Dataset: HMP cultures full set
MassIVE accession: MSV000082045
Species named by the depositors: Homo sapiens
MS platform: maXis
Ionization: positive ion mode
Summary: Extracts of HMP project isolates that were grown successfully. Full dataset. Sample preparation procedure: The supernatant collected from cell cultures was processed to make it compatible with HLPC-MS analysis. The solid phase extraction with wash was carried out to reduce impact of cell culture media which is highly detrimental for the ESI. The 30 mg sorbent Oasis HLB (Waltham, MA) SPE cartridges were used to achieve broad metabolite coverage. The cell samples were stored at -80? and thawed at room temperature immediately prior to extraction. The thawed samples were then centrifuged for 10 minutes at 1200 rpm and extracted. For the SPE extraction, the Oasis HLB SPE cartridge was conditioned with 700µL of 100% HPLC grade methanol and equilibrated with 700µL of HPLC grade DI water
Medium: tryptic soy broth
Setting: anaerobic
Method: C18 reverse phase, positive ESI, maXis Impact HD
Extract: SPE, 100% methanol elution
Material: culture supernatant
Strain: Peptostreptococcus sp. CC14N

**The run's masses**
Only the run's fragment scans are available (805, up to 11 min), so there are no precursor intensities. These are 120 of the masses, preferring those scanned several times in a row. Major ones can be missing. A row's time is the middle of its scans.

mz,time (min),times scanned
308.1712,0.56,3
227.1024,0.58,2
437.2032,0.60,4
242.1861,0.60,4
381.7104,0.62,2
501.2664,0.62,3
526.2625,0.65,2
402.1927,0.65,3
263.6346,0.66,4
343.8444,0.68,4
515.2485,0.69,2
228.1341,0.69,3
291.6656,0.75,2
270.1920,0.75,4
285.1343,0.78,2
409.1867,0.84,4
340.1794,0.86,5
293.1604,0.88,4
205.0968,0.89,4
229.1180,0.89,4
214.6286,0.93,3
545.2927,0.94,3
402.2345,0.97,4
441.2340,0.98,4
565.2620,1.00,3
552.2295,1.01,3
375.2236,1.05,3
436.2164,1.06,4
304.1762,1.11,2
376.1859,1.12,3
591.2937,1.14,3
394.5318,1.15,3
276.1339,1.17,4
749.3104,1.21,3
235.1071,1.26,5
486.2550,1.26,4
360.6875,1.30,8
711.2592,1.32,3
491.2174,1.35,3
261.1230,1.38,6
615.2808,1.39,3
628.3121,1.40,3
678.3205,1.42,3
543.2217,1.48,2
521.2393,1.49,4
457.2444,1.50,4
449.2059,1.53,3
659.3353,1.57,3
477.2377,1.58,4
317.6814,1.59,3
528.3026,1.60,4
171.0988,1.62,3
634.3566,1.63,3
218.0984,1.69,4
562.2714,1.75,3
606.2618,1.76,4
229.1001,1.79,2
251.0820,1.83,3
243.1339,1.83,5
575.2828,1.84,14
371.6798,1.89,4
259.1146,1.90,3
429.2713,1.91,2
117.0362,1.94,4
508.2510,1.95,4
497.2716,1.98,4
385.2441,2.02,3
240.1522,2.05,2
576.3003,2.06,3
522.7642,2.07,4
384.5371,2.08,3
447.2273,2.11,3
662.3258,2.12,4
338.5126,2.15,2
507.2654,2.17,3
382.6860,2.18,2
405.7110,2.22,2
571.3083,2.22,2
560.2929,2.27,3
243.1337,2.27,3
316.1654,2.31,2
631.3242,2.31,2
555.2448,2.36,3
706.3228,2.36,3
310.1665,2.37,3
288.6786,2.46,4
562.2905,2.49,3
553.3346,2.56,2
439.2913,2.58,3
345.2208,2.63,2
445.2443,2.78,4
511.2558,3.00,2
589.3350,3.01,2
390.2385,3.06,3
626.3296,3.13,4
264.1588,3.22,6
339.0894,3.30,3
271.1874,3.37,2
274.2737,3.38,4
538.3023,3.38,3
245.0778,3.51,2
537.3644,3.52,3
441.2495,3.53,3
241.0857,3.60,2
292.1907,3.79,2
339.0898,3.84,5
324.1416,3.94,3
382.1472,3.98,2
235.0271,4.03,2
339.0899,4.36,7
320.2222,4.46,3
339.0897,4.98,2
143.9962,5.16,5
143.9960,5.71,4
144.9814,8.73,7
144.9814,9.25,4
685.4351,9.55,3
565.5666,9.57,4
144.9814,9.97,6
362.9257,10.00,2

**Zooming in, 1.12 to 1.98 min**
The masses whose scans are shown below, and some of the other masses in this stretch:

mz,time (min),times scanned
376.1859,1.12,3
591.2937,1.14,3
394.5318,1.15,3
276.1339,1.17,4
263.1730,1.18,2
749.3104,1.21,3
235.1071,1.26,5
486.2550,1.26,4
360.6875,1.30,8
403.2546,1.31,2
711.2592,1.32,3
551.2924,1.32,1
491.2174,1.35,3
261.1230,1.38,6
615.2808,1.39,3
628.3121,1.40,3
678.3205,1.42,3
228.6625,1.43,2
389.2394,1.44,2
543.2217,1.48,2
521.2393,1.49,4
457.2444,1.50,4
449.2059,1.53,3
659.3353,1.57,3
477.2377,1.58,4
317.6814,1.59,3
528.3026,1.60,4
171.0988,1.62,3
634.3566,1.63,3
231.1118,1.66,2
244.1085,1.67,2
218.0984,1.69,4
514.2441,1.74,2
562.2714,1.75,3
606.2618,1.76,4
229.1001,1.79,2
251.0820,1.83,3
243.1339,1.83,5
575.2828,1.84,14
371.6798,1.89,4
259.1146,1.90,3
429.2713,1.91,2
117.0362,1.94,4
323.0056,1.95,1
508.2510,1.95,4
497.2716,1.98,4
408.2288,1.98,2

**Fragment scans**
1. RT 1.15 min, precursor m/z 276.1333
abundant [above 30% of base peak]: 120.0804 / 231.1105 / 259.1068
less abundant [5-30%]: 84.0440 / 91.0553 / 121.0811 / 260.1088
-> The ion is C14H18N3O3+. Estimated probability 1.00. Likely class: Carboxylic acids and derivatives.
Peak assignments:
- 84.0440: C4H6NO+ (loss of C10H12N2O2)
- 120.0804: C8H10N+ (loss of C6H8N2O3)
- 231.1105: C13H15N2O2+ (loss of CH3NO)
- 259.1068: C14H15N2O3+ (loss of NH3)

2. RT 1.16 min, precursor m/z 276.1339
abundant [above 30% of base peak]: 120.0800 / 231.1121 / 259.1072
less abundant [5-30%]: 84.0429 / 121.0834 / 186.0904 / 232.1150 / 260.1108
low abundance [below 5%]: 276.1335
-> The ion is C14H18N3O3+. Estimated probability 1.00.
Peak assignments:
- 120.0800: C8H10N+ (loss of C6H8N2O3)
- 186.0904: C12H12NO+ (loss of C2H6N2O2)
- 231.1121: C13H15N2O2+ (loss of CH3NO)
- 259.1072: C14H15N2O3+ (loss of NH3)
- 276.1335: C14H18N3O3+ (precursor)

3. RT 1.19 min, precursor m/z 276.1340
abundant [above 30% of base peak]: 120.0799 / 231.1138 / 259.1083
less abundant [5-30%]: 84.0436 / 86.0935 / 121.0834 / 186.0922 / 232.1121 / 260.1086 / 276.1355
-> The ion is C14H18N3O3+. Estimated probability 1.00.
Peak assignments:
- 84.0436: C4H6NO+ (loss of C10H12N2O2)
- 120.0799: C8H10N+ (loss of C6H8N2O3)
- 186.0922: C12H12NO+ (loss of C2H6N2O2)
- 231.1138: C13H15N2O2+ (loss of CH3NO)
- 259.1083: C14H15N2O3+ (loss of NH3)
- 276.1355: C14H18N3O3+ (precursor)

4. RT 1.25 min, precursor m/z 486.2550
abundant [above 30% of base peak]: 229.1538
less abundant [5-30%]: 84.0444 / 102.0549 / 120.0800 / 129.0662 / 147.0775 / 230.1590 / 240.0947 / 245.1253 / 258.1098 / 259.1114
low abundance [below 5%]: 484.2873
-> Likely formula C21H35N5O8 ([M+H]+, ion C21H36N5O8+). Estimated probability 0.93.
Peak assignments:
- 84.0444: C4H6NO+
- 102.0549: C4H8NO2+
- 120.0800: C8H10N+
- 129.0662: C5H9N2O2+
- 147.0775: C8H9N3+•
- 229.1538: C11H21N2O3+

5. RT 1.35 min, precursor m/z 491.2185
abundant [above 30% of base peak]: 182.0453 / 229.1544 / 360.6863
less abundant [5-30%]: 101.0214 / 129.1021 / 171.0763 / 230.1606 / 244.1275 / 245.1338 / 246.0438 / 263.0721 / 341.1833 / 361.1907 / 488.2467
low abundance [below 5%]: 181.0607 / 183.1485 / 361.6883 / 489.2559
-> Likely formula C20H34N4O8S ([M+H]+, ion C20H35N4O8S+). Estimated probability 0.90.
Peak assignments:
- 129.1021: C6H13N2O+
- 171.0763: C7H11N2O3+
- 181.0607: C8H9N2O3+
- 182.0453: C8H8NO4+
- 183.1485: C10H19N2O+
- 229.1544: C11H21N2O3+
- 244.1275: C10H18N3O4+
- 245.1338: C16H21S+
- 246.0438: C9H12NO5S+
- 263.0721: C14H15O3S+
- 361.1907: C15H29N4O4S+ (loss of C5H6O4)

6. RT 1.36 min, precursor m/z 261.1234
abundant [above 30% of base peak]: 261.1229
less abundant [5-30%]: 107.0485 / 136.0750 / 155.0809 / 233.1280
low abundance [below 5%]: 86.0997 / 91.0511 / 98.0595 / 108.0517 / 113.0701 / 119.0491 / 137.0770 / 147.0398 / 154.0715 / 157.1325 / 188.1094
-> C14H16N2O3, [M+H]+: cyclo(tyrosyl-prolyl) or an isomer (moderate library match). O=C1C(Cc2ccc(O)cc2)N=C(O)C2CCCN12.
Peak assignments:
- 91.0511: C2H7N2O2+ (loss of C12H10O)
- 98.0595: C5H8NO+ (loss of C9H9NO2)
- 107.0485: C7H7O+ (loss of C7H10N2O2)
- 113.0701: C5H9N2O+ (loss of C9H8O2)
- 119.0491: C8H7O+ (loss of C6H10N2O2)
- 136.0750: C8H10NO+ (loss of C6H7NO2)
- 155.0809: C7H11N2O2+ (loss of C7H6O)
- 233.1280: C13H17N2O2+ (loss of CO)
- 261.1229: C14H17N2O3+ (precursor)

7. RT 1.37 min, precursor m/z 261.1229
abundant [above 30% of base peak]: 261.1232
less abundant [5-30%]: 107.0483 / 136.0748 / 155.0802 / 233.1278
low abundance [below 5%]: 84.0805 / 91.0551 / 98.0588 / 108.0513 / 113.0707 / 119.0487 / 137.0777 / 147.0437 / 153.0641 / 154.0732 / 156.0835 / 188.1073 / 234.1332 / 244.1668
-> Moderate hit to cyclo(tyrosyl-prolyl), O=C1C(Cc2ccc(O)cc2)N=C(O)C2CCCN12; C14H16N2O3 as [M+H]+. The formula is firmer than the structure.
Peak assignments:
- 91.0551: C7H7+ (loss of C7H10N2O3)
- 98.0588: C5H8NO+ (loss of C9H9NO2)
- 107.0483: C7H7O+ (loss of C7H10N2O2)
- 113.0707: C5H9N2O+ (loss of C9H8O2)
- 119.0487: C8H7O+ (loss of C6H10N2O2)
- 136.0748: C8H10NO+ (loss of C6H7NO2)
- 147.0437: C9H7O2+ (loss of C5H10N2O)
- 154.0732: C7H10N2O2+•
- 155.0802: C7H11N2O2+ (loss of C7H6O)
- 188.1073: C12H14NO+ (loss of C2H3NO2)
- 233.1278: C13H17N2O2+ (loss of CO)
- 261.1232: C14H17N2O3+ (precursor)

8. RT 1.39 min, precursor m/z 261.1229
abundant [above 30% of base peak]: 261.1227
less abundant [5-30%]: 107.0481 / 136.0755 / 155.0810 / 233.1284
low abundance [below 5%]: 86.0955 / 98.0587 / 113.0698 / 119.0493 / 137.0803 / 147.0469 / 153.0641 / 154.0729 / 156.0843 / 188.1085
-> Formula C14H16N2O3, ion [M+H]+. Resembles cyclo(tyrosyl-prolyl) (O=C1C(Cc2ccc(O)cc2)N=C(O)C2CCCN12) but not peak for peak; possibly an isomer.
Peak assignments:
- 98.0587: C5H8NO+ (loss of C9H9NO2)
- 107.0481: C7H7O+ (loss of C7H10N2O2)
- 113.0698: C5H9N2O+ (loss of C9H8O2)
- 119.0493: C8H7O+ (loss of C6H10N2O2)
- 136.0755: C8H10NO+ (loss of C6H7NO2)
- 154.0729: C7H10N2O2+•
- 155.0810: C7H11N2O2+ (loss of C7H6O)
- 233.1284: C13H17N2O2+ (loss of CO)
- 261.1227: C14H17N2O3+ (precursor)

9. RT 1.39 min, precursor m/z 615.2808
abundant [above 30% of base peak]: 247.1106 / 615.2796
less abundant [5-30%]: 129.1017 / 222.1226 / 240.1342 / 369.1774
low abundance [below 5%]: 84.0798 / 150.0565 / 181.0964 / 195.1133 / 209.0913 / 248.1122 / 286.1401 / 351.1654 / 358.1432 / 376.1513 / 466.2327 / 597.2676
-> Likely formula C26H42N6O9S ([M+H]+, ion C26H43N6O9S+). Estimated probability 0.95. Likely class: Polypeptides.
Peak assignments:
- 84.0798: C5H10N+
- 129.1017: C6H13N2O+
- 181.0964: C9H13N2O2+
- 195.1133: C10H15N2O2+
- 209.0913: C10H13N2O3+
- 222.1226: C11H16N3O2+
- 240.1342: C11H18N3O3+
- 597.2676: C26H41N6O8S+ (loss of H2O)
- 615.2796: C26H43N6O9S+ (precursor)
Possible structures for C26H42N6O9S [M+H]+ (probability):
- 0.23 CSCCC(NC(=O)C1CCCN1C(=O)C(CCC(=O)O)NC(=O)C(CCCCN)NC(=O)C1CCC(=O)N1)C(=O)O (in silico)
- 0.77 something else

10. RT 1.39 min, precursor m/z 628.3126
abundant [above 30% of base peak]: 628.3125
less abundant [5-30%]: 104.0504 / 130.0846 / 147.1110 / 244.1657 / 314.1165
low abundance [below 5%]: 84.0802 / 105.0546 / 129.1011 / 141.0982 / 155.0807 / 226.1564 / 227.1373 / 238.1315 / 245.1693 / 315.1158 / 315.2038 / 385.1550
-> Likely formula C27H45N7O8S ([M+H]+, ion C27H46N7O8S+). Estimated probability 0.95. Likely class: Polypeptides.
Peak assignments:
- 84.0802: C5H10N+
- 104.0504: C7H6N+
- 129.1011: C6H13N2O+
- 155.0807: C7H11N2O2+
- 227.1373: C11H19N2O3+
- 244.1657: C11H22N3O3+
- 385.1550: C16H25N4O5S+
- 628.3125: C27H46N7O8S+ (precursor)
Possible structures for C27H45N7O8S [M+H]+ (probability):
- 0.20 CSCCC(NC(=O)C(C)NC(=O)C1CCC(=O)N1)C(=O)NC(C)C(=O)N1CCCC1C(=O)NC(CCCCN)C(=O)O (in silico)
- 0.80 something else

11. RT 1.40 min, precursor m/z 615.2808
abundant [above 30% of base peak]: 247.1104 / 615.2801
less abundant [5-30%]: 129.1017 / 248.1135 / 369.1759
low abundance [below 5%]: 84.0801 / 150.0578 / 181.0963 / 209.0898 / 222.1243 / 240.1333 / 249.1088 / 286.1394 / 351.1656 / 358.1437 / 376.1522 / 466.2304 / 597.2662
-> Likely formula C26H42N6O9S ([M+H]+, ion C26H43N6O9S+). Estimated probability 0.94. Likely class: Polypeptides.
Peak assignments:
- 84.0801: C5H10N+
- 129.1017: C6H13N2O+
- 150.0578: C5H12NO2S+
- 181.0963: C9H13N2O2+
- 240.1333: C11H18N3O3+
- 286.1394: C12H20N3O5+
- 369.1759: C16H25N4O6+
- 597.2662: C26H41N6O8S+ (loss of H2O)
- 615.2801: C26H43N6O9S+ (precursor)
Possible structures for C26H42N6O9S [M+H]+ (probability):
- 0.23 CSCCC(NC(=O)C1CCCN1C(=O)C(CCC(=O)O)NC(=O)C(CCCCN)NC(=O)C1CCC(=O)N1)C(=O)O (in silico)
- 0.77 something else

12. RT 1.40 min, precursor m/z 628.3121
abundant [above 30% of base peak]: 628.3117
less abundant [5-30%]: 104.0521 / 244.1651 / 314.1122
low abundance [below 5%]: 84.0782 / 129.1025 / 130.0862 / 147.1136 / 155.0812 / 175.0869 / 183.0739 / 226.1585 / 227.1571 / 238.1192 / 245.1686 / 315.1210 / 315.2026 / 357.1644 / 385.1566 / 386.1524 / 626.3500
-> Likely formula C27H45N7O8S ([M+H]+, ion C27H46N7O8S+). Estimated probability 0.95.
Peak assignments:
- 104.0521: C4H10NS+
- 129.1025: C6H13N2O+
- 130.0862: C6H12NO2+
- 147.1136: C6H15N2O2+
- 155.0812: C7H11N2O2+
- 175.0869: C10H11N2O+
- 226.1585: C16H20N+
- 227.1571: C12H23N2S+
- 244.1651: C11H22N3O3+
- 315.2026: C14H27N4O4+
- 385.1566: C17H25N2O8+
- 386.1524: C16H24N3O8+
- 628.3117: C27H46N7O8S+ (precursor)
Possible structures for C27H45N7O8S [M+H]+ (probability):
- 0.20 CSCCC(NC(=O)C(C)NC(=O)C1CCC(=O)N1)C(=O)NC(C)C(=O)N1CCCC1C(=O)NC(CCCCN)C(=O)O (in silico)
- 0.80 something else

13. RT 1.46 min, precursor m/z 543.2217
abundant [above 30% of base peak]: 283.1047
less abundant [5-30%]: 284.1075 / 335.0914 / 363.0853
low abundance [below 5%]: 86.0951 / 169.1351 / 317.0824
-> The ion is C28H32N4NaO6+. Estimated probability 0.98.
Peak assignments:
- 86.0951: C5H12N+

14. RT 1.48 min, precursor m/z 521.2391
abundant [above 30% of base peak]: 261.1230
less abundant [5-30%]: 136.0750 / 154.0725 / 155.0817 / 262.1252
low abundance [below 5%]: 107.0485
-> The ion is C28H33N4O6+. Estimated probability 1.00.
Peak assignments:
- 107.0485: C7H7O+
- 136.0750: C8H10NO+
- 155.0817: C7H11N2O2+
- 261.1230: C14H17N2O3+

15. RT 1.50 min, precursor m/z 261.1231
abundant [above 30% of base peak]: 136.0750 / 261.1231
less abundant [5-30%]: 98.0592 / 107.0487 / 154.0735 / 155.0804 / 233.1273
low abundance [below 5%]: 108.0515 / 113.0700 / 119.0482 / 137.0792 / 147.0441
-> Formula C14H16N2O3, ion [M+H]+. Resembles cyclo(tyrosyl-prolyl) (O=C1C(Cc2ccc(O)cc2)N=C(O)C2CCCN12) but not peak for peak; possibly an isomer.
Peak assignments:
- 98.0592: C5H8NO+ (loss of C9H9NO2)
- 107.0487: C7H7O+ (loss of C7H10N2O2)
- 113.0700: C5H9N2O+ (loss of C9H8O2)
- 119.0482: C8H7O+ (loss of C6H10N2O2)
- 136.0750: C8H10NO+ (loss of C6H7NO2)
- 147.0441: C9H7O2+ (loss of C5H10N2O)
- 154.0735: C7H10N2O2+•
- 155.0804: C7H11N2O2+ (loss of C7H6O)
- 233.1273: C13H17N2O2+ (loss of CO)
- 261.1231: C14H17N2O3+ (precursor)

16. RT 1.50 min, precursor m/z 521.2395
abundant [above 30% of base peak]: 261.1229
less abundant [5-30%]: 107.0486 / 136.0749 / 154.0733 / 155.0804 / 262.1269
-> The ion is C28H33N4O6+. Estimated probability 1.00. Likely class: Carboxylic acids and derivatives.
Peak assignments:
- 107.0486: C7H7O+
- 136.0749: C8H10NO+
- 155.0804: C7H11N2O2+
- 261.1229: C14H17N2O3+

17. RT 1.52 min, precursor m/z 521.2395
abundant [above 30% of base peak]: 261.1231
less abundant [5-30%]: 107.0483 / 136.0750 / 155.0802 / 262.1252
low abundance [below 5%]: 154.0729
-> The ion is C28H33N4O6+. Estimated probability 1.00. Likely class: Carboxylic acids and derivatives.
Peak assignments:
- 107.0483: C7H7O+
- 136.0750: C8H10NO+
- 155.0802: C7H11N2O2+
- 261.1231: C14H17N2O3+

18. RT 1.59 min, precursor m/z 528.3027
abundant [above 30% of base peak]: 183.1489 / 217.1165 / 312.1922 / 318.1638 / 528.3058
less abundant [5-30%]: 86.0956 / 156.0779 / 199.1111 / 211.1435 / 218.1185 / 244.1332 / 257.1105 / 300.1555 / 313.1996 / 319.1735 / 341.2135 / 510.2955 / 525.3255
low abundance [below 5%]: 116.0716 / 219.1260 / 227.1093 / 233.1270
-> Likely formula C24H41N5O8 ([M+H]+, ion C24H42N5O8+). Estimated probability 0.95.
Peak assignments:
- 86.0956: C5H12N+
- 183.1489: C10H19N2O+
- 199.1111: C14H15O+
- 211.1435: C11H19N2O2+
- 233.1270: C13H17N2O2+
- 244.1332: C15H18NO2+
- 300.1555: C13H22N3O5+
- 313.1996: C17H29O5+
- 318.1638: C13H24N3O6+
- 341.2135: C15H33O8+ (loss of C9H9N5)
- 528.3058: C24H42N5O8+ (precursor)
Possible structures for C24H41N5O8 [M+H]+ (probability):
- 0.13 CC(C)CC(NC(=O)C1CCCN1)C(=O)NC(C(=O)N1CCCC1C(=O)NC(C(=O)O)C(C)O)C(C)O (in silico)
- 0.05 CCC(C)C(NC(=O)C1CCCN1)C(=O)NC(C(=O)N1CCCC1C(=O)NC(C(=O)O)C(C)O)C(C)O (in silico)
- 0.82 something else

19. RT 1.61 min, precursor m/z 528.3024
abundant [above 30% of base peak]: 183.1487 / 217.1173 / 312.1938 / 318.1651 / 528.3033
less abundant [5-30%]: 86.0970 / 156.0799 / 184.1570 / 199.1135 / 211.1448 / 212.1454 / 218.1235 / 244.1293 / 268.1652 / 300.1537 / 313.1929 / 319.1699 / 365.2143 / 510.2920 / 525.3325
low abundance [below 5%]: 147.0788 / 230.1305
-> Likely formula C24H41N5O8 ([M+H]+, ion C24H42N5O8+). Estimated probability 0.95.
Peak assignments:
- 86.0970: C5H12N+
- 156.0799: C11H10N+
- 183.1487: C10H19N2O+
- 211.1448: C11H19N2O2+
- 217.1173: C9H17N2O4+
- 244.1293: C10H18N3O4+
- 268.1652: C13H22N3O3+
- 300.1537: C13H22N3O5+
- 312.1938: C17H28O5+•
- 318.1651: C13H24N3O6+
- 365.2143: C17H33O8+ (loss of C7H9N5)
- 510.2920: C24H40N5O7+ (loss of H2O)
- 528.3033: C24H42N5O8+ (precursor)
Possible structures for C24H41N5O8 [M+H]+ (probability):
- 0.13 CC(C)CC(NC(=O)C1CCCN1)C(=O)NC(C(=O)N1CCCC1C(=O)NC(C(=O)O)C(C)O)C(C)O (in silico)
- 0.05 CCC(C)C(NC(=O)C1CCCN1)C(=O)NC(C(=O)N1CCCC1C(=O)NC(C(=O)O)C(C)O)C(C)O (in silico)
- 0.82 something else

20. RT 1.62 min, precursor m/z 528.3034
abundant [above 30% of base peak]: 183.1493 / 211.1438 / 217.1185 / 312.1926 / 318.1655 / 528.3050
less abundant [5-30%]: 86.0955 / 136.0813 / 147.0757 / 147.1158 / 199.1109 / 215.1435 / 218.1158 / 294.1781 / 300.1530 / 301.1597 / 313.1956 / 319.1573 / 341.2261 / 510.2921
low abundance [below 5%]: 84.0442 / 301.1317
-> Likely formula C24H41N5O8 ([M+H]+, ion C24H42N5O8+). Estimated probability 0.96. Likely class: Polypeptides.
Peak assignments:
- 84.0442: C4H6NO+
- 86.0955: C5H12N+
- 147.0757: C5H11N2O3+
- 147.1158: C11H15+
- 183.1493: C10H19N2O+
- 199.1109: C14H15O+
- 211.1438: C11H19N2O2+
- 215.1435: C15H19O+
- 217.1185: C9H17N2O4+
- 300.1530: C13H22N3O5+
- 301.1597: C10H25N2O8+
- 318.1655: C13H24N3O6+
- 319.1573: C21H21NO2+•
- 341.2261: C14H33N2O7+ (loss of C10H9N3O)
- 510.2921: C24H40N5O7+ (loss of H2O)
- 528.3050: C24H42N5O8+ (precursor)
Possible structures for C24H41N5O8 [M+H]+ (probability):
- 0.13 CC(C)CC(NC(=O)C1CCCN1)C(=O)NC(C(=O)N1CCCC1C(=O)NC(C(=O)O)C(C)O)C(C)O (in silico)
- 0.05 CCC(C)C(NC(=O)C1CCCN1)C(=O)NC(C(=O)N1CCCC1C(=O)NC(C(=O)O)C(C)O)C(C)O (in silico)
- 0.82 something else

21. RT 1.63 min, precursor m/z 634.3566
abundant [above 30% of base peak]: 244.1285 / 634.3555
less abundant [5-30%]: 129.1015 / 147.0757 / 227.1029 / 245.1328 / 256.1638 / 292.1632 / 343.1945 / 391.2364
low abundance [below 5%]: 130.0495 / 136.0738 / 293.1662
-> Likely formula C30H47N7O8 ([M+H]+, ion C30H48N7O8+). Estimated probability 0.98.
Peak assignments:
- 129.1015: C6H13N2O+
- 130.0495: C5H8NO3+
- 147.0757: C5H11N2O3+
- 256.1638: C12H22N3O3+
- 391.2364: C25H31N2O2+
- 634.3555: C30H48N7O8+ (precursor)
Possible structures for C30H47N7O8 [M+H]+ (probability):
- 0.21 CC(C)C(NC(=O)C(CCCCN)NC(=O)C(N)Cc1ccc(O)cc1)C(=O)N1CCCC1C(=O)NC(CCC(N)=O)C(=O)O (in silico)
- 0.04 CC(C)C(NC(=O)C(Cc1ccc(O)cc1)NC(=O)C(N)CCCCN)C(=O)N1CCCC1C(=O)NC(CCC(N)=O)C(=O)O (in silico)
- 0.75 something else

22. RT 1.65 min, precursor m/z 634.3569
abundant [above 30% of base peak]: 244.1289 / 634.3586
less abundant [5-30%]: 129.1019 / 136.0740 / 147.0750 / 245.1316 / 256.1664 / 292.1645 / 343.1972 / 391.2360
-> Likely formula C30H47N7O8 ([M+H]+, ion C30H48N7O8+). Estimated probability 0.97. Likely class: Carboxylic acids and derivatives.
Peak assignments:
- 129.1019: C6H13N2O+
- 136.0740: C6H8N4+•
- 292.1645: C15H22N3O3+
- 343.1972: C15H27N4O5+
- 391.2360: C25H31N2O2+
- 634.3586: C30H48N7O8+ (precursor)
Possible structures for C30H47N7O8 [M+H]+ (probability):
- 0.21 CC(C)C(NC(=O)C(CCCCN)NC(=O)C(N)Cc1ccc(O)cc1)C(=O)N1CCCC1C(=O)NC(CCC(N)=O)C(=O)O (in silico)
- 0.04 CC(C)C(NC(=O)C(Cc1ccc(O)cc1)NC(=O)C(N)CCCCN)C(=O)N1CCCC1C(=O)NC(CCC(N)=O)C(=O)O (in silico)
- 0.75 something else

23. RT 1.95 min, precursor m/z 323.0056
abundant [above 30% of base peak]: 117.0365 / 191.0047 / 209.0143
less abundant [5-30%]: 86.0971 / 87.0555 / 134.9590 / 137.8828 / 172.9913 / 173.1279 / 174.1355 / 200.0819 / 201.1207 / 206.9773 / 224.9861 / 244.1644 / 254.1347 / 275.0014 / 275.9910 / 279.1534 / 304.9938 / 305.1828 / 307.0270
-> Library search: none. Candidate ion formulas, none certain: C7H13N2NaO7PS+ 0.22. Neutral losses: H2O to 304.9938, CH4S to 275.0014. Fragments with one fitting formula: 87.0555 C3H7N2O+, 86.0971 C5H12N+.

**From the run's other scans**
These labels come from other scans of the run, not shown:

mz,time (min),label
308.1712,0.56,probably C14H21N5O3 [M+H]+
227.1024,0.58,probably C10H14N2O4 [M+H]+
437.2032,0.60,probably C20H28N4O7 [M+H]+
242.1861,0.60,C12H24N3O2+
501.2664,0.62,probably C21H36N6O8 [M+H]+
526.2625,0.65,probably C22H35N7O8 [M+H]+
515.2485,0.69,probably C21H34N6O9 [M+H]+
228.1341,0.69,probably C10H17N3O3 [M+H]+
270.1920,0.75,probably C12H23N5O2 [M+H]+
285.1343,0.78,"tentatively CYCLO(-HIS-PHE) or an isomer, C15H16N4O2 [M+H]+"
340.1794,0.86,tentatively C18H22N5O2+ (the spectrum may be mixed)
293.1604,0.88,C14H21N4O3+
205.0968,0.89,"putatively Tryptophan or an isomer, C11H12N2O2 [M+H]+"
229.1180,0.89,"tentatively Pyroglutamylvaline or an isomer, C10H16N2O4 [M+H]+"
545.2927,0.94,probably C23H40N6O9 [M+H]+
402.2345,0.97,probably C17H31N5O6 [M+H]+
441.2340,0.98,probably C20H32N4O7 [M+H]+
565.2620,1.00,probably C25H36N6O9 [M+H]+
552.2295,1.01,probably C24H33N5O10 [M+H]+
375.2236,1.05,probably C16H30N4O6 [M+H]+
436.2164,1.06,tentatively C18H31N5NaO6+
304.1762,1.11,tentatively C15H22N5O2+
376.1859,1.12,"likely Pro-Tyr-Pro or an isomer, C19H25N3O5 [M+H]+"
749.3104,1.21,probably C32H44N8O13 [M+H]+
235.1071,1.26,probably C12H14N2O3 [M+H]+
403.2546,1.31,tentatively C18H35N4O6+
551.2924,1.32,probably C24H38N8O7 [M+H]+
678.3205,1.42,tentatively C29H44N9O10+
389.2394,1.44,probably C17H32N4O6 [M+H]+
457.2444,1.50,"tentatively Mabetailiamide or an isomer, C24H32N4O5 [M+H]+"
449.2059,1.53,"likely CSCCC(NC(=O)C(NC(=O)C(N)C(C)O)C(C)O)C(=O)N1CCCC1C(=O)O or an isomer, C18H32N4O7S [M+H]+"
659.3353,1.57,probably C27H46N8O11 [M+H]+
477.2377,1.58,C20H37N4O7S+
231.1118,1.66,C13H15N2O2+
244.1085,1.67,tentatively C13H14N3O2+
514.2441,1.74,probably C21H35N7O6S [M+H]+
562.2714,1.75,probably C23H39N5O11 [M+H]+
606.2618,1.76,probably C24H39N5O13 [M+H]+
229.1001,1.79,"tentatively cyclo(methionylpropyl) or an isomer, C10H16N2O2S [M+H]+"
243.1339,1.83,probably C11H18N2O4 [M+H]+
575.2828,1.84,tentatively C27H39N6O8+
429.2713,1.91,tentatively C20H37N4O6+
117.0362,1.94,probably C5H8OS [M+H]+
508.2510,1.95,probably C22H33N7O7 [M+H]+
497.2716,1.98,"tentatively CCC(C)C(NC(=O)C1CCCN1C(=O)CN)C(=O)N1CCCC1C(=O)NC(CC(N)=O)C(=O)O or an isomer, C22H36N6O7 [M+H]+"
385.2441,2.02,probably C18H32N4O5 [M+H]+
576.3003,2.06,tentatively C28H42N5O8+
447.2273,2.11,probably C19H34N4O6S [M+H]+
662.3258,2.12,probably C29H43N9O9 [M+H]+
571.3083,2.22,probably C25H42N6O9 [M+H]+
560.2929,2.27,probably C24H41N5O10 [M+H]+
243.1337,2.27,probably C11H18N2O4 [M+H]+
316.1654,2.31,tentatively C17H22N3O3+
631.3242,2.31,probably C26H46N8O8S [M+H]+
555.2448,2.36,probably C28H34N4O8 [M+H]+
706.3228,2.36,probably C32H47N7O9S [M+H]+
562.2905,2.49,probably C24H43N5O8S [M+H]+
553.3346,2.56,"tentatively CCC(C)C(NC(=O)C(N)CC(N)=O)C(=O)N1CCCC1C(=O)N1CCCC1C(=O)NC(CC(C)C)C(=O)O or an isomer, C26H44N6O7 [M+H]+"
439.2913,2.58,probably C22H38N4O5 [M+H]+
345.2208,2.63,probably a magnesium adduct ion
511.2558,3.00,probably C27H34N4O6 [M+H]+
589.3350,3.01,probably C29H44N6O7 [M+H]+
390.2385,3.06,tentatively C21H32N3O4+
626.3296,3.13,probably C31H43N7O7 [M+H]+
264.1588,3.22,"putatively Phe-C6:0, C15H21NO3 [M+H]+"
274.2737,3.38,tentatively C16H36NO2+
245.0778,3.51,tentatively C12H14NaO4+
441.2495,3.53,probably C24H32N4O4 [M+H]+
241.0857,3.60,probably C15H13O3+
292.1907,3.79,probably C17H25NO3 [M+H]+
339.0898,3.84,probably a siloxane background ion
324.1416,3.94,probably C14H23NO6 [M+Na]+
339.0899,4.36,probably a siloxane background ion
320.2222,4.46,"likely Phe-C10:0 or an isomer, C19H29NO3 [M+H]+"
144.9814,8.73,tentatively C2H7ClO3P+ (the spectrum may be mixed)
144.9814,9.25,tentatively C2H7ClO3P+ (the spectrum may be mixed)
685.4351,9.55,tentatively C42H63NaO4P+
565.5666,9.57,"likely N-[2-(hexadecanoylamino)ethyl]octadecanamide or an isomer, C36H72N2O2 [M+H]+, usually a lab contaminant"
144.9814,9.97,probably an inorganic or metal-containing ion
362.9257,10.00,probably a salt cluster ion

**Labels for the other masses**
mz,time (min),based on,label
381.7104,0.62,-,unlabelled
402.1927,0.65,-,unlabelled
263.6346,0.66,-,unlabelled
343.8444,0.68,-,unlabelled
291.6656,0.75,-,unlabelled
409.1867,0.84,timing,probably [2M+H]+ of the molecule that gives 205.0968 (putatively Tryptophan or an isomer)
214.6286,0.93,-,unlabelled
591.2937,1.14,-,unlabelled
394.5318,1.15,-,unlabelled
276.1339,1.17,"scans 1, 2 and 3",C14H18N3O3+
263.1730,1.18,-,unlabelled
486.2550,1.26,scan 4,probably C21H35N5O8 [M+H]+
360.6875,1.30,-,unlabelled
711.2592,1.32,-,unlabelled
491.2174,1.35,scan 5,probably C20H34N4O8S [M+H]+
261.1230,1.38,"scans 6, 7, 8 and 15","tentatively cyclo(tyrosyl-prolyl) or an isomer, C14H16N2O3 [M+H]+"
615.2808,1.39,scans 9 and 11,probably C26H42N6O9S [M+H]+
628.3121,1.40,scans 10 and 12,probably C27H45N7O8S [M+H]+
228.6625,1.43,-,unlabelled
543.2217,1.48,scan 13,C28H32N4NaO6+
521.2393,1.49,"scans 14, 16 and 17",C28H33N4O6+
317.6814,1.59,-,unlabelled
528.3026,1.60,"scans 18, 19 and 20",probably C24H41N5O8 [M+H]+
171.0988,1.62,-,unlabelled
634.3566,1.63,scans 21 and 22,probably C30H47N7O8 [M+H]+
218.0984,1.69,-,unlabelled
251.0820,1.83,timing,probably [M+Na]+ of the molecule that gives 229.1001 (tentatively cyclo(methionylpropyl) or an isomer)
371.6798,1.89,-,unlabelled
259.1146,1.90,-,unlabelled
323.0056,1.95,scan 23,unlabelled
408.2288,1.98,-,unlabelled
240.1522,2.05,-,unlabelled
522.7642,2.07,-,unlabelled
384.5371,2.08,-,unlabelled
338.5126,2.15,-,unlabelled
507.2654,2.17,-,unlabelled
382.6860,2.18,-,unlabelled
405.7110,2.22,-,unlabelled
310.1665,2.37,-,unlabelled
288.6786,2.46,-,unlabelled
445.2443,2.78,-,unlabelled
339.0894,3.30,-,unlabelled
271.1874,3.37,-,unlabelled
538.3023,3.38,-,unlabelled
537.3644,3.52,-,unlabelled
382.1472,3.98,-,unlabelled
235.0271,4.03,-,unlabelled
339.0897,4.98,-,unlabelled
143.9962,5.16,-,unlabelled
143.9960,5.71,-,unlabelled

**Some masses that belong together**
- At 0.89 min, 2 masses probably come from one molecule, putatively Tryptophan or an isomer (C11H12N2O2): 205.0968 [M+H]+ and 409.1867 [2M+H]+.
- At 1.79 min, 2 masses probably come from one molecule, tentatively cyclo(methionylpropyl) or an isomer (C10H16N2O2S): 229.1001 [M+H]+ and 251.0820 [M+Na]+.